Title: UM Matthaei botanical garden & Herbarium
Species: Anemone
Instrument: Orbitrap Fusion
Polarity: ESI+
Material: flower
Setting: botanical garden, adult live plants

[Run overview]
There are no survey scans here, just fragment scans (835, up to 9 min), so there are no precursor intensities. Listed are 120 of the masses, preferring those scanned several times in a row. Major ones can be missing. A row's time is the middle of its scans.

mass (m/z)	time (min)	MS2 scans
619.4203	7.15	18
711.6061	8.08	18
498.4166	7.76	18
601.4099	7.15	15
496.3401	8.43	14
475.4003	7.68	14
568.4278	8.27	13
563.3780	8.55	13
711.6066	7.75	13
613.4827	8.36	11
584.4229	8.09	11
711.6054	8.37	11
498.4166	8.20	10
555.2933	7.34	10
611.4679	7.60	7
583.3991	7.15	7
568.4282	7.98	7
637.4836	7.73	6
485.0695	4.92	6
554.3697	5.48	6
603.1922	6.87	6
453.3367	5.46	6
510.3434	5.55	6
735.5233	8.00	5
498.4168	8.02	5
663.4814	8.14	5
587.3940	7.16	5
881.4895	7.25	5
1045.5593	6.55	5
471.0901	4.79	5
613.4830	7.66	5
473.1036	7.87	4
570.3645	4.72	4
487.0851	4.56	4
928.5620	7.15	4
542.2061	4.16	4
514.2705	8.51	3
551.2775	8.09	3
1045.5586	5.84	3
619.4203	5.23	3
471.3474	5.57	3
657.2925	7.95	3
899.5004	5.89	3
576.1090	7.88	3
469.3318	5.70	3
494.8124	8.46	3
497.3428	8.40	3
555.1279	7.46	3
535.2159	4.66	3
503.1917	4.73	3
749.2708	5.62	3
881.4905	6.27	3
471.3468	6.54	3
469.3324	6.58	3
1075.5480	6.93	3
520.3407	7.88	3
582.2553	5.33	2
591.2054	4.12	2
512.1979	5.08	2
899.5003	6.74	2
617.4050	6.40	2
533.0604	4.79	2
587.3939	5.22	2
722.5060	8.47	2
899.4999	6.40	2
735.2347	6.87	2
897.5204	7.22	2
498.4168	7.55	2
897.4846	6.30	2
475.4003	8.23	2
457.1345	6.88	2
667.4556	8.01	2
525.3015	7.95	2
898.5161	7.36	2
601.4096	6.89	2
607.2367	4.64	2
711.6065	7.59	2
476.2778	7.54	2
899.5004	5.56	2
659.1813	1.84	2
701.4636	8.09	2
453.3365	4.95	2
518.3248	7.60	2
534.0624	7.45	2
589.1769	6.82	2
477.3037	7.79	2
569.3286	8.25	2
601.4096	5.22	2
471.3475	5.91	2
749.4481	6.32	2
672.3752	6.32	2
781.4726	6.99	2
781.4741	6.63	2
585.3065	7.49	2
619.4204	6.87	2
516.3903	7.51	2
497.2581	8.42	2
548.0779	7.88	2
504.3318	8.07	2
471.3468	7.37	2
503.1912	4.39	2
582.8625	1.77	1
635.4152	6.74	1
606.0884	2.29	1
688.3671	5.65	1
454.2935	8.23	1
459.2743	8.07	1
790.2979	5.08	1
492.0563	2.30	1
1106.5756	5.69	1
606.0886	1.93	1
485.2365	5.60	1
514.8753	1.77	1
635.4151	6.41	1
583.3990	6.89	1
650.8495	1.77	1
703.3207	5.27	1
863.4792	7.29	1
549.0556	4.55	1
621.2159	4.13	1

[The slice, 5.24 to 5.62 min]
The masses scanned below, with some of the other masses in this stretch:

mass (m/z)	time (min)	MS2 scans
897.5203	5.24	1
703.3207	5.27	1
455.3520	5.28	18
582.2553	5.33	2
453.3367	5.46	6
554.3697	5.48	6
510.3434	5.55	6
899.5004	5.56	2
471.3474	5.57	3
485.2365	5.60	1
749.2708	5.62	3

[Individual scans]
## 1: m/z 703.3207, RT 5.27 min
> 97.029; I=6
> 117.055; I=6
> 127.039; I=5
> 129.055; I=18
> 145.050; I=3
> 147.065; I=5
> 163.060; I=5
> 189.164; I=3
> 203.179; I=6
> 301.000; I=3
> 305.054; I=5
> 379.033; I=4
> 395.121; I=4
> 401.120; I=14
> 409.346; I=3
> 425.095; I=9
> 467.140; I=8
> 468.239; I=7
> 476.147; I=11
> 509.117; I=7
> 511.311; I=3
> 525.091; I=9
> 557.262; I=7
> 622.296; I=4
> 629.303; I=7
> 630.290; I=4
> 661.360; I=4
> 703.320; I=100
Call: Mass differences fit C6H10O4 to 557.262. Low-mass fragments fit 129.055 C6H9O3+, 127.039 C6H7O3+, 117.055 C5H9O3+, 97.029 C5H5O2+.

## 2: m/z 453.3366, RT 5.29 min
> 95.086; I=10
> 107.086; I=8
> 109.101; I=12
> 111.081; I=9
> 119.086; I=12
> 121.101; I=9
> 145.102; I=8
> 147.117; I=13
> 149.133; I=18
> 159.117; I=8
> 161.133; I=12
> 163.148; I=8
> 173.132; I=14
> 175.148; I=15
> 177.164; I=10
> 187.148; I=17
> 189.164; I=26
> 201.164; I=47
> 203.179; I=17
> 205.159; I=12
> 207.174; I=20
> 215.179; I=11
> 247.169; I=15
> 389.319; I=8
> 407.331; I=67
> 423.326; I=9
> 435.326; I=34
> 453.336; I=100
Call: Composition C30H45O3+; not identified further. (p = 1.00). Likely class: Prenol lipids.
Peaks: m/z 95.086 C7H11+; m/z 107.086 C8H11+; m/z 109.101 C8H13+; m/z 111.081 C7H11O+; m/z 119.086 C9H11+; m/z 121.101 C9H13+; m/z 145.102 C11H13+; m/z 147.117 C11H15+; m/z 149.133 C11H17+; m/z 159.117 C12H15+; m/z 161.133 C12H17+; m/z 163.148 C12H19+; m/z 173.132 C13H17+; m/z 175.148 C13H19+; m/z 177.164 C13H21+; m/z 187.148 C14H19+; m/z 189.164 C14H21+; m/z 201.164 C15H21+; m/z 203.179 C15H23+; m/z 205.159 C14H21O+; m/z 207.174 C14H23O+; m/z 247.169 C16H23O2+; m/z 389.319 C29H41+; m/z 407.331 C29H43O+; m/z 423.326 C29H43O2+; m/z 435.326 C30H43O2+; m/z 453.336 precursor

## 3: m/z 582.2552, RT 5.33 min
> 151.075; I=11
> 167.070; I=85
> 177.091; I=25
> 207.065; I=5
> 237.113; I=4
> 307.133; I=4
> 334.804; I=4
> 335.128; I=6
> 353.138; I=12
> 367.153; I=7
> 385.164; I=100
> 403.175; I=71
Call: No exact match. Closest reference: Styraxlignolide f, COc1ccc(CC2C(=O)OCC2Cc2ccc(OC3OC(CO)C(O)C(O)C3O)c(OC)c2)cc1OC ([M+NH4]+ 552.2439), shifted by +30.0106 (+CH2O). Formula C28H36O12, [M+NH4]+. The scaffold is a hypothesis.
Peaks: m/z 151.075 C9H11O2+; m/z 167.070 C9H11O3+; m/z 177.091 C11H13O2+; m/z 207.065 C11H11O4+; m/z 237.113 C13H17O4+; m/z 307.133 C20H19O3+; m/z 385.164 C22H25O6+; m/z 403.175 C22H27O7+

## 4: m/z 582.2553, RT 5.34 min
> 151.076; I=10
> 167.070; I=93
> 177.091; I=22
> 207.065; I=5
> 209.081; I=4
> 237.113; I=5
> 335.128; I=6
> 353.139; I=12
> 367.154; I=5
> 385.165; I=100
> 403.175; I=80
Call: Level 3: related to the [M+NH4]+ ion of Styraxlignolide f, COc1ccc(CC2C(=O)OCC2Cc2ccc(OC3OC(CO)C(O)C(O)C3O)c(OC)c2)cc1OC, with +CH2O (+30.0106 Da). So [M+NH4]+ of C28H36O12. The formula is firmer than the structure.
Peaks: m/z 151.076 C9H11O2+; m/z 167.070 C9H11O3+; m/z 177.091 C11H13O2+; m/z 207.065 C11H11O4+; m/z 209.081 C11H13O4+; m/z 237.113 C13H17O4+; m/z 385.165 C22H25O6+; m/z 403.175 C22H27O7+

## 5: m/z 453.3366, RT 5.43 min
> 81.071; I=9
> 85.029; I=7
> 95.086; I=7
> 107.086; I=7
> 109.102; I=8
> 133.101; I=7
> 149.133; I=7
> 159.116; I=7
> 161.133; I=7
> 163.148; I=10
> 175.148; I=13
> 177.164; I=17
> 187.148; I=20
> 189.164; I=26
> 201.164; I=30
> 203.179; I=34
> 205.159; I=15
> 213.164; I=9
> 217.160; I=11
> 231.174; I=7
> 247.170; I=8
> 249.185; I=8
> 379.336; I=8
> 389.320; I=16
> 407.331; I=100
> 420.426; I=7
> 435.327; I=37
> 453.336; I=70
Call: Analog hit: Ursolic acid | CC1CCC2(C(=O)O)CCC3(C)C(=CCC4C5(C)CCC(O)C(C)(C)C5CCC43C)C2C1C | [M+H]+ | delta -4.0313 | -H4. Likely C30H44O3, observed as [M+H]+. The link is tentative.
Peaks: m/z 95.086 C7H11+; m/z 107.086 C8H11+; m/z 109.102 C8H13+; m/z 133.101 C10H13+; m/z 149.133 C11H17+; m/z 159.116 C12H15+; m/z 161.133 C12H17+; m/z 163.148 C12H19+; m/z 175.148 C13H19+; m/z 177.164 C13H21+; m/z 187.148 C14H19+; m/z 189.164 C14H21+; m/z 201.164 C15H21+; m/z 203.179 C15H23+; m/z 213.164 C16H21+; m/z 217.160 C15H21O+; m/z 231.174 C16H23O+; m/z 247.170 C16H23O2+; m/z 249.185 C16H25O2+; m/z 389.320 C29H41+; m/z 407.331 C29H43O+; m/z 435.327 C30H43O2+; m/z 453.336 precursor

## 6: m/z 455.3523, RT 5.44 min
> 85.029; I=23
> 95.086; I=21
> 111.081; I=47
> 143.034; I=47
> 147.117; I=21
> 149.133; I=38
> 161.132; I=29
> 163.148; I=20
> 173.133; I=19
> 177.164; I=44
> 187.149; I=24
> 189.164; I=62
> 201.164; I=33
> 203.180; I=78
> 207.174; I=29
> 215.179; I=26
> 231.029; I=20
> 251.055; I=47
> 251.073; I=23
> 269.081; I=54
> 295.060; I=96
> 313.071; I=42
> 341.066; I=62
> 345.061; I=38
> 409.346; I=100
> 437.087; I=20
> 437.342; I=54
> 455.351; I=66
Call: Composition C30H47O3+; not identified further. (p = 1.00).
Peaks: m/z 85.029 C4H5O2+; m/z 95.086 C7H11+; m/z 111.081 C7H11O+; m/z 147.117 C11H15+; m/z 149.133 C11H17+; m/z 161.132 C12H17+; m/z 163.148 C12H19+; m/z 173.133 C13H17+; m/z 177.164 C13H21+; m/z 187.149 C14H19+; m/z 189.164 C14H21+; m/z 201.164 C15H21+; m/z 203.180 C15H23+; m/z 207.174 C14H23O+; m/z 215.179 C16H23+; m/z 409.346 C29H45O+; m/z 437.342 C30H45O2+; m/z 455.351 precursor
Structure candidates, most likely first: Corosolic acid, CC1CCC2(C(=O)O)CCC3(C)C(=CCC4C5(C)CC(O)C(O)C(C)(C)C5CCC43C)C2C1C as [M+H-H2O]+: 0.15; C=C(C)C1CCC2(C)C(CC=C3C4C(C)C(C)CCC4(C(=O)O)CCC32C)C1(C)CCC=O as [M+H]+: 0.09; Hederagenin, CC1(C)CCC2(C(=O)O)CCC3(C)C(=CCC4C5(C)CCC(O)C(C)(CO)C5CCC43C)C2C1 as [M+H-H2O]+: 0.08; CC1C=CC2(C(=O)O)CCC3(C)C(=CCC4C5(C)CCC(O)C(C)(C)C5CCC43C)C2C1C as [M+H]+: 0.07; other: 0.61

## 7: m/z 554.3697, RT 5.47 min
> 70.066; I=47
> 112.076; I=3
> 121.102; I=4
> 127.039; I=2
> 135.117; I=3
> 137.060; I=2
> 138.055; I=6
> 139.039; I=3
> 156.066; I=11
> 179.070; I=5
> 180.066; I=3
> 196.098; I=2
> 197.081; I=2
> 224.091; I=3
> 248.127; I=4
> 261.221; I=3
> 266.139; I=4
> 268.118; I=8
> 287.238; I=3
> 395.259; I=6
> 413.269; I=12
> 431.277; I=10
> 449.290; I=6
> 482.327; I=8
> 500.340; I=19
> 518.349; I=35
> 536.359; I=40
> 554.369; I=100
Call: Mass differences fit H2O to 536.359, 2 H2O to 518.349, 3 H2O to 500.340. Low-mass fragments fit 156.066 C7H10NO3+, 135.117 C10H15+, 121.102 C9H13+, 112.076 C6H10NO+, 70.066 C4H8N+. Often a marker: 70.066 (proline immonium); isomers are possible.

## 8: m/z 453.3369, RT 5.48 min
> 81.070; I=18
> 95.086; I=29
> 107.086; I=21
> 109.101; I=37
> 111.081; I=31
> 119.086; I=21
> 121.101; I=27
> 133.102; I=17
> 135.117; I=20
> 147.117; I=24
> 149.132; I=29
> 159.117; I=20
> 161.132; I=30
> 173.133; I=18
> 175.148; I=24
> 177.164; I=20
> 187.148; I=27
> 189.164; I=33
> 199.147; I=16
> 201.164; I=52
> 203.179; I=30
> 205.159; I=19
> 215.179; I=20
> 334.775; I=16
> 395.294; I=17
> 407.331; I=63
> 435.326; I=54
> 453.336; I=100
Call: Composition C30H45O3+; not identified further. (p = 1.00). Likely class: Prenol lipids.
Peaks: m/z 81.070 C6H9+; m/z 95.086 C7H11+; m/z 107.086 C8H11+; m/z 109.101 C8H13+; m/z 111.081 C7H11O+; m/z 119.086 C9H11+; m/z 121.101 C9H13+; m/z 133.102 C10H13+; m/z 135.117 C10H15+; m/z 147.117 C11H15+; m/z 149.132 C11H17+; m/z 159.117 C12H15+; m/z 161.132 C12H17+; m/z 173.133 C13H17+; m/z 175.148 C13H19+; m/z 177.164 C13H21+; m/z 187.148 C14H19+; m/z 189.164 C14H21+; m/z 199.147 C15H19+; m/z 201.164 C15H21+; m/z 203.179 C15H23+; m/z 205.159 C14H21O+; m/z 215.179 C16H23+; m/z 395.294 C27H39O2+; m/z 407.331 C29H43O+; m/z 435.326 C30H43O2+; m/z 453.336 precursor

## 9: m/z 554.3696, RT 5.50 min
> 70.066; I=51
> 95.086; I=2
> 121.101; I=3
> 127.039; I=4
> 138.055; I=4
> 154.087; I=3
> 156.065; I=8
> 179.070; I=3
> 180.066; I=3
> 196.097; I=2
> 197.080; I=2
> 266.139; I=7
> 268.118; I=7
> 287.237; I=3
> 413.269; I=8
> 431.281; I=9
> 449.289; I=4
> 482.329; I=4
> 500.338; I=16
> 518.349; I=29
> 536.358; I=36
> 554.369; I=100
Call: Best formula C30H51NO8 as [M+H]+; not identified further.
Peaks: m/z 70.066 C4H8N+; m/z 95.086 C7H11+; m/z 121.101 C9H13+; m/z 127.039 C6H7O3+; m/z 138.055 C7H8NO2+; m/z 154.087 C8H12NO2+; m/z 156.065 C7H10NO3+; m/z 179.070 C10H11O3+; m/z 180.066 C9H10NO3+; m/z 196.097 C10H14NO3+; m/z 197.080 C10H13O4+; m/z 266.139 C14H20NO4+; m/z 268.118 C13H18NO5+; m/z 287.237 C20H31O+; m/z 449.289 C26H41O6+; m/z 482.329 C30H44NO4+; m/z 500.338 C30H46NO5+; m/z 518.349 C30H48NO6+; m/z 536.358 C30H50NO7+; m/z 554.369 precursor

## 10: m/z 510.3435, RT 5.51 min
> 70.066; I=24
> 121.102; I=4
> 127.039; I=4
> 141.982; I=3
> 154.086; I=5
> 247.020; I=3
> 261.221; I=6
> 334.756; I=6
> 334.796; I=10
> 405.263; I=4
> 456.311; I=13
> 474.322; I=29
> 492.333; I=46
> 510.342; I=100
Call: Ion formula probably C28H48NO7+. (p = 0.83).
Peaks: m/z 70.066 C4H8N+; m/z 121.102 C9H13+; m/z 127.039 C6H7O3+; m/z 154.086 C8H12NO2+; m/z 261.221 C18H29O+; m/z 405.263 C24H37O5+; m/z 456.311 C28H42NO4+; m/z 474.322 C28H44NO5+; m/z 492.333 C28H46NO6+; m/z 510.342 precursor

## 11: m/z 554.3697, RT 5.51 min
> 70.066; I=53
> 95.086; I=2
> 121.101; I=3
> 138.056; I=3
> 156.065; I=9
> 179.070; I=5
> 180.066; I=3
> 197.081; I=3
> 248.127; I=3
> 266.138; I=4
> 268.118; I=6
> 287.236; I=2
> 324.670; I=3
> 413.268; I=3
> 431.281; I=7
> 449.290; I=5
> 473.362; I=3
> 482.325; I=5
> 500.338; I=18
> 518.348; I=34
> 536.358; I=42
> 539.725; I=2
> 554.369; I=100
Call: Best formula C30H51NO8 as [M+H]+; not identified further.
Peaks: m/z 70.066 C4H8N+; m/z 95.086 C7H11+; m/z 121.101 C9H13+; m/z 138.056 C7H8NO2+; m/z 156.065 C7H10NO3+; m/z 179.070 C10H11O3+; m/z 180.066 C9H10NO3+; m/z 197.081 C10H13O4+; m/z 248.127 C14H18NO3+; m/z 268.118 C13H18NO5+; m/z 287.236 C20H31O+; m/z 449.290 C26H41O6+; m/z 482.325 C30H44NO4+; m/z 500.338 C30H46NO5+; m/z 518.348 C30H48NO6+; m/z 536.358 C30H50NO7+; m/z 554.369 precursor

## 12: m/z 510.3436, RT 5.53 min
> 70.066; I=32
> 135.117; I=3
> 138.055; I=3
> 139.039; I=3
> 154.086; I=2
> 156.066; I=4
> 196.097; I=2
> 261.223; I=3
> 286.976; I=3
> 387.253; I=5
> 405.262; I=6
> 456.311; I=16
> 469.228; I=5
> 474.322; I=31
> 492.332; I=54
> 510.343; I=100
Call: Ion formula probably C28H48NO7+. (p = 0.83).
Peaks: m/z 70.066 C4H8N+; m/z 135.117 C10H15+; m/z 138.055 C7H8NO2+; m/z 139.039 C7H7O3+; m/z 154.086 C8H12NO2+; m/z 156.066 C7H10NO3+; m/z 196.097 C10H14NO3+; m/z 261.223 C18H29O+; m/z 405.262 C24H37O5+; m/z 456.311 C28H42NO4+; m/z 474.322 C28H44NO5+; m/z 492.332 C28H46NO6+; m/z 510.343 precursor

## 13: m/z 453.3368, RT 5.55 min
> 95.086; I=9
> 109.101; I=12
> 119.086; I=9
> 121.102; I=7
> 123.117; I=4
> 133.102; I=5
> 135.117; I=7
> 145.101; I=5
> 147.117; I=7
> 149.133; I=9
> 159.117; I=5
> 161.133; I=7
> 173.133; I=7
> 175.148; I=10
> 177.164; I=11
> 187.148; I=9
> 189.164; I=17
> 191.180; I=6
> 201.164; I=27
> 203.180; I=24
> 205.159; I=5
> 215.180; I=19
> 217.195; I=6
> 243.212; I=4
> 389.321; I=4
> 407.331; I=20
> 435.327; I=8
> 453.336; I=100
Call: Composition C30H45O3+; not identified further. (p = 1.00).
Peaks: m/z 95.086 C7H11+; m/z 109.101 C8H13+; m/z 119.086 C9H11+; m/z 121.102 C9H13+; m/z 123.117 C9H15+; m/z 133.102 C10H13+; m/z 135.117 C10H15+; m/z 145.101 C11H13+; m/z 147.117 C11H15+; m/z 149.133 C11H17+; m/z 159.117 C12H15+; m/z 161.133 C12H17+; m/z 173.133 C13H17+; m/z 175.148 C13H19+; m/z 177.164 C13H21+; m/z 187.148 C14H19+; m/z 189.164 C14H21+; m/z 191.180 C14H23+; m/z 201.164 C15H21+; m/z 203.180 C15H23+; m/z 205.159 C14H21O+; m/z 215.180 C16H23+; m/z 217.195 C16H25+; m/z 243.212 C18H27+; m/z 389.321 C29H41+; m/z 407.331 C29H43O+; m/z 435.327 C30H43O2+; m/z 453.336 precursor

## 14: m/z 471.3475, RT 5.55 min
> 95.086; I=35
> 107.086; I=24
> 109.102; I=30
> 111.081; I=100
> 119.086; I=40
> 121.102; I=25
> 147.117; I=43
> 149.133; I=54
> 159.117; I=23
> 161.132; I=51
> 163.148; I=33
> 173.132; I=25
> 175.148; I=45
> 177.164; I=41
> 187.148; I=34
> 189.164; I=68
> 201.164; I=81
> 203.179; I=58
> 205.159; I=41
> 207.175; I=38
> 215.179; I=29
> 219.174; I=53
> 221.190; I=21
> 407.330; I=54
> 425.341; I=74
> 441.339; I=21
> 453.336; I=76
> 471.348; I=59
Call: Composition C30H47O4+; not identified further. (p = 1.00).
Peaks: m/z 95.086 C7H11+; m/z 107.086 C8H11+; m/z 109.102 C8H13+; m/z 111.081 C7H11O+; m/z 119.086 C9H11+; m/z 121.102 C9H13+; m/z 147.117 C11H15+; m/z 149.133 C11H17+; m/z 159.117 C12H15+; m/z 161.132 C12H17+; m/z 163.148 C12H19+; m/z 173.132 C13H17+; m/z 175.148 C13H19+; m/z 177.164 C13H21+; m/z 187.148 C14H19+; m/z 189.164 C14H21+; m/z 201.164 C15H21+; m/z 203.179 C15H23+; m/z 205.159 C14H21O+; m/z 207.175 C14H23O+; m/z 215.179 C16H23+; m/z 219.174 C15H23O+; m/z 221.190 C15H25O+; m/z 407.330 C29H43O+; m/z 425.341 C29H45O2+; m/z 441.339 C29H45O3+; m/z 453.336 C30H45O3+; m/z 471.348 precursor

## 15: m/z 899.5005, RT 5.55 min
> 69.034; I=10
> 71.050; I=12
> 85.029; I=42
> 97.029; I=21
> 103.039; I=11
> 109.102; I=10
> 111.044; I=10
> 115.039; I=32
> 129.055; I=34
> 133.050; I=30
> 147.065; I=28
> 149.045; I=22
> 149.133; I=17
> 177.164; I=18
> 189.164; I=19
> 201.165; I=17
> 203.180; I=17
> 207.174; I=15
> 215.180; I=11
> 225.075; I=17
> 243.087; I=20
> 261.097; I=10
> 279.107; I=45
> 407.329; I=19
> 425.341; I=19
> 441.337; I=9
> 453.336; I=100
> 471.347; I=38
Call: C46H75O17+; most likely C46H74O17 as [M+H]+. No structure assigned. (p = 0.97). Likely class: Prenol lipids.
Peaks: m/z 69.034 C4H5O+; m/z 71.050 C4H7O+; m/z 85.029 C4H5O2+; m/z 97.029 C5H5O2+; m/z 103.039 C4H7O3+; m/z 109.102 C8H13+; m/z 111.044 C6H7O2+; m/z 115.039 C5H7O3+; m/z 129.055 C6H9O3+; m/z 133.050 C5H9O4+; m/z 147.065 C6H11O4+; m/z 149.045 C5H9O5+; m/z 149.133 C11H17+; m/z 177.164 C13H21+; m/z 189.164 C14H21+; m/z 201.165 C15H21+; m/z 203.180 C15H23+; m/z 207.174 C14H23O+; m/z 215.180 C16H23+; m/z 225.075 C11H13O5+; m/z 243.087 C11H15O6+; m/z 261.097 C11H17O7+; m/z 279.107 C11H19O8+; m/z 425.341 C29H45O2+; m/z 441.337 C29H45O3+; m/z 453.336 C30H45O3+; m/z 471.347 C30H47O4+

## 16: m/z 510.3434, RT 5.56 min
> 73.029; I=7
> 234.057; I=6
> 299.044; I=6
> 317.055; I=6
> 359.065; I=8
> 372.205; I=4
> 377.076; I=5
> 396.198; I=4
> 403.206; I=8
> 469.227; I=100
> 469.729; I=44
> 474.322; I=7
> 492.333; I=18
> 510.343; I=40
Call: Ion formula probably C28H48NO7+. A better scan would help confirm this. Some main peaks are unassigned, so the spectrum may be mixed.

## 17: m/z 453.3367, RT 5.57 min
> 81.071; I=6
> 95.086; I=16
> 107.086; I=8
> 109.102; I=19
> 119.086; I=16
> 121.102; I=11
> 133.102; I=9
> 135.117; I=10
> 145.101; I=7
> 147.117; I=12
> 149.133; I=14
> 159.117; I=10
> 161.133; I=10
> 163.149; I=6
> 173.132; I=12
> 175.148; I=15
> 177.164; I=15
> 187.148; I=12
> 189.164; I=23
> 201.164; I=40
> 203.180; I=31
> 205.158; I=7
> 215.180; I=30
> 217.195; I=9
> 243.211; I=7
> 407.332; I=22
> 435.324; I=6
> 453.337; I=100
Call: Composition C30H45O3+; not identified further. (p = 1.00). Likely class: Prenol lipids.
Peaks: m/z 81.071 C6H9+; m/z 95.086 C7H11+; m/z 107.086 C8H11+; m/z 109.102 C8H13+; m/z 119.086 C9H11+; m/z 121.102 C9H13+; m/z 133.102 C10H13+; m/z 135.117 C10H15+; m/z 145.101 C11H13+; m/z 147.117 C11H15+; m/z 149.133 C11H17+; m/z 159.117 C12H15+; m/z 161.133 C12H17+; m/z 163.149 C12H19+; m/z 173.132 C13H17+; m/z 175.148 C13H19+; m/z 177.164 C13H21+; m/z 187.148 C14H19+; m/z 189.164 C14H21+; m/z 201.164 C15H21+; m/z 203.180 C15H23+; m/z 205.158 C14H21O+; m/z 215.180 C16H23+; m/z 217.195 C16H25+; m/z 243.211 C18H27+; m/z 407.332 C29H43O+; m/z 453.337 precursor

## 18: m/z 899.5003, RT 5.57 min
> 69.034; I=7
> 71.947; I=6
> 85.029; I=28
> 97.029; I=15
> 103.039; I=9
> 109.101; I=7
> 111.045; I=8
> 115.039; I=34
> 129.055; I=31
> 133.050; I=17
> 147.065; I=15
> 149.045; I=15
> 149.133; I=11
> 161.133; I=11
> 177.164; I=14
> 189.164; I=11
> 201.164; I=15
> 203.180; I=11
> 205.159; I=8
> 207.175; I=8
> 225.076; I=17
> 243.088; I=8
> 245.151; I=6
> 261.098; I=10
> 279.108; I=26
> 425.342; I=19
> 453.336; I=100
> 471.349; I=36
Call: Composition C46H75O17+; not identified further. (p = 0.99). Likely class: Prenol lipids.
Peaks: m/z 69.034 C4H5O+; m/z 85.029 C4H5O2+; m/z 97.029 C5H5O2+; m/z 103.039 C4H7O3+; m/z 109.101 C8H13+; m/z 111.045 C6H7O2+; m/z 115.039 C5H7O3+; m/z 129.055 C6H9O3+; m/z 133.050 C5H9O4+; m/z 147.065 C6H11O4+; m/z 149.045 C5H9O5+; m/z 149.133 C11H17+; m/z 161.133 C12H17+; m/z 177.164 C13H21+; m/z 189.164 C14H21+; m/z 201.164 C15H21+; m/z 203.180 C15H23+; m/z 205.159 C14H21O+; m/z 207.175 C14H23O+; m/z 225.076 C11H13O5+; m/z 261.098 C11H17O7+; m/z 279.108 C11H19O8+; m/z 425.342 C29H45O2+; m/z 453.336 C30H45O3+; m/z 471.349 C30H47O4+

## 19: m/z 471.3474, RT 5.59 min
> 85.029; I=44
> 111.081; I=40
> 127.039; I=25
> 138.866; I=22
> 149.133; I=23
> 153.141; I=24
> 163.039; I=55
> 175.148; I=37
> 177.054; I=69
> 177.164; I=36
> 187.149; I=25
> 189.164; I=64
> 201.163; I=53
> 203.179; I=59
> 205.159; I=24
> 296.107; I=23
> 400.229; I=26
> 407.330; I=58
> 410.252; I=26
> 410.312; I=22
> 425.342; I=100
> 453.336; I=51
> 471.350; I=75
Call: Composition C30H47O4+; not identified further. (p = 1.00). Likely class: Prenol lipids.
Peaks: m/z 85.029 C4H5O2+; m/z 111.081 C7H11O+; m/z 127.039 C6H7O3+; m/z 149.133 C11H17+; m/z 163.039 C9H7O3+; m/z 175.148 C13H19+; m/z 177.054 C10H9O3+; m/z 177.164 C13H21+; m/z 187.149 C14H19+; m/z 189.164 C14H21+; m/z 203.179 C15H23+; m/z 205.159 C14H21O+; m/z 407.330 C29H43O+; m/z 425.342 C29H45O2+; m/z 453.336 C30H45O3+; m/z 471.350 precursor

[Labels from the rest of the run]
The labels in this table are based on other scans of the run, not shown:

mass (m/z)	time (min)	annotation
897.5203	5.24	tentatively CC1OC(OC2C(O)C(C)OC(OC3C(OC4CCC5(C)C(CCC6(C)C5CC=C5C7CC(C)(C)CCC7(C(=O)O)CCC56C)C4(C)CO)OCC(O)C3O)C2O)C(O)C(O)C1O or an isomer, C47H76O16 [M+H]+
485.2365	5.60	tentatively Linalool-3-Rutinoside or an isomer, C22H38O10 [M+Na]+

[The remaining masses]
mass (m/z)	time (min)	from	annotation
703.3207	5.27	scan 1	unassigned
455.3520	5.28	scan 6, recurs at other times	C30H47O3+ (perhaps background, or a peak's tail)
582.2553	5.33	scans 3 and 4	probably C28H36O12 [M+NH4]+
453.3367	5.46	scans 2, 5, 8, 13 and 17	probably C30H44O3 [M+H]+
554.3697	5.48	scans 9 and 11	probably C30H51NO8 [M+H]+
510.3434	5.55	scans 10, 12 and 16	tentatively C28H48NO7+
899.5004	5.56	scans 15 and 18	probably C46H74O17 [M+H]+
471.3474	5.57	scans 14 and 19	C30H47O4+
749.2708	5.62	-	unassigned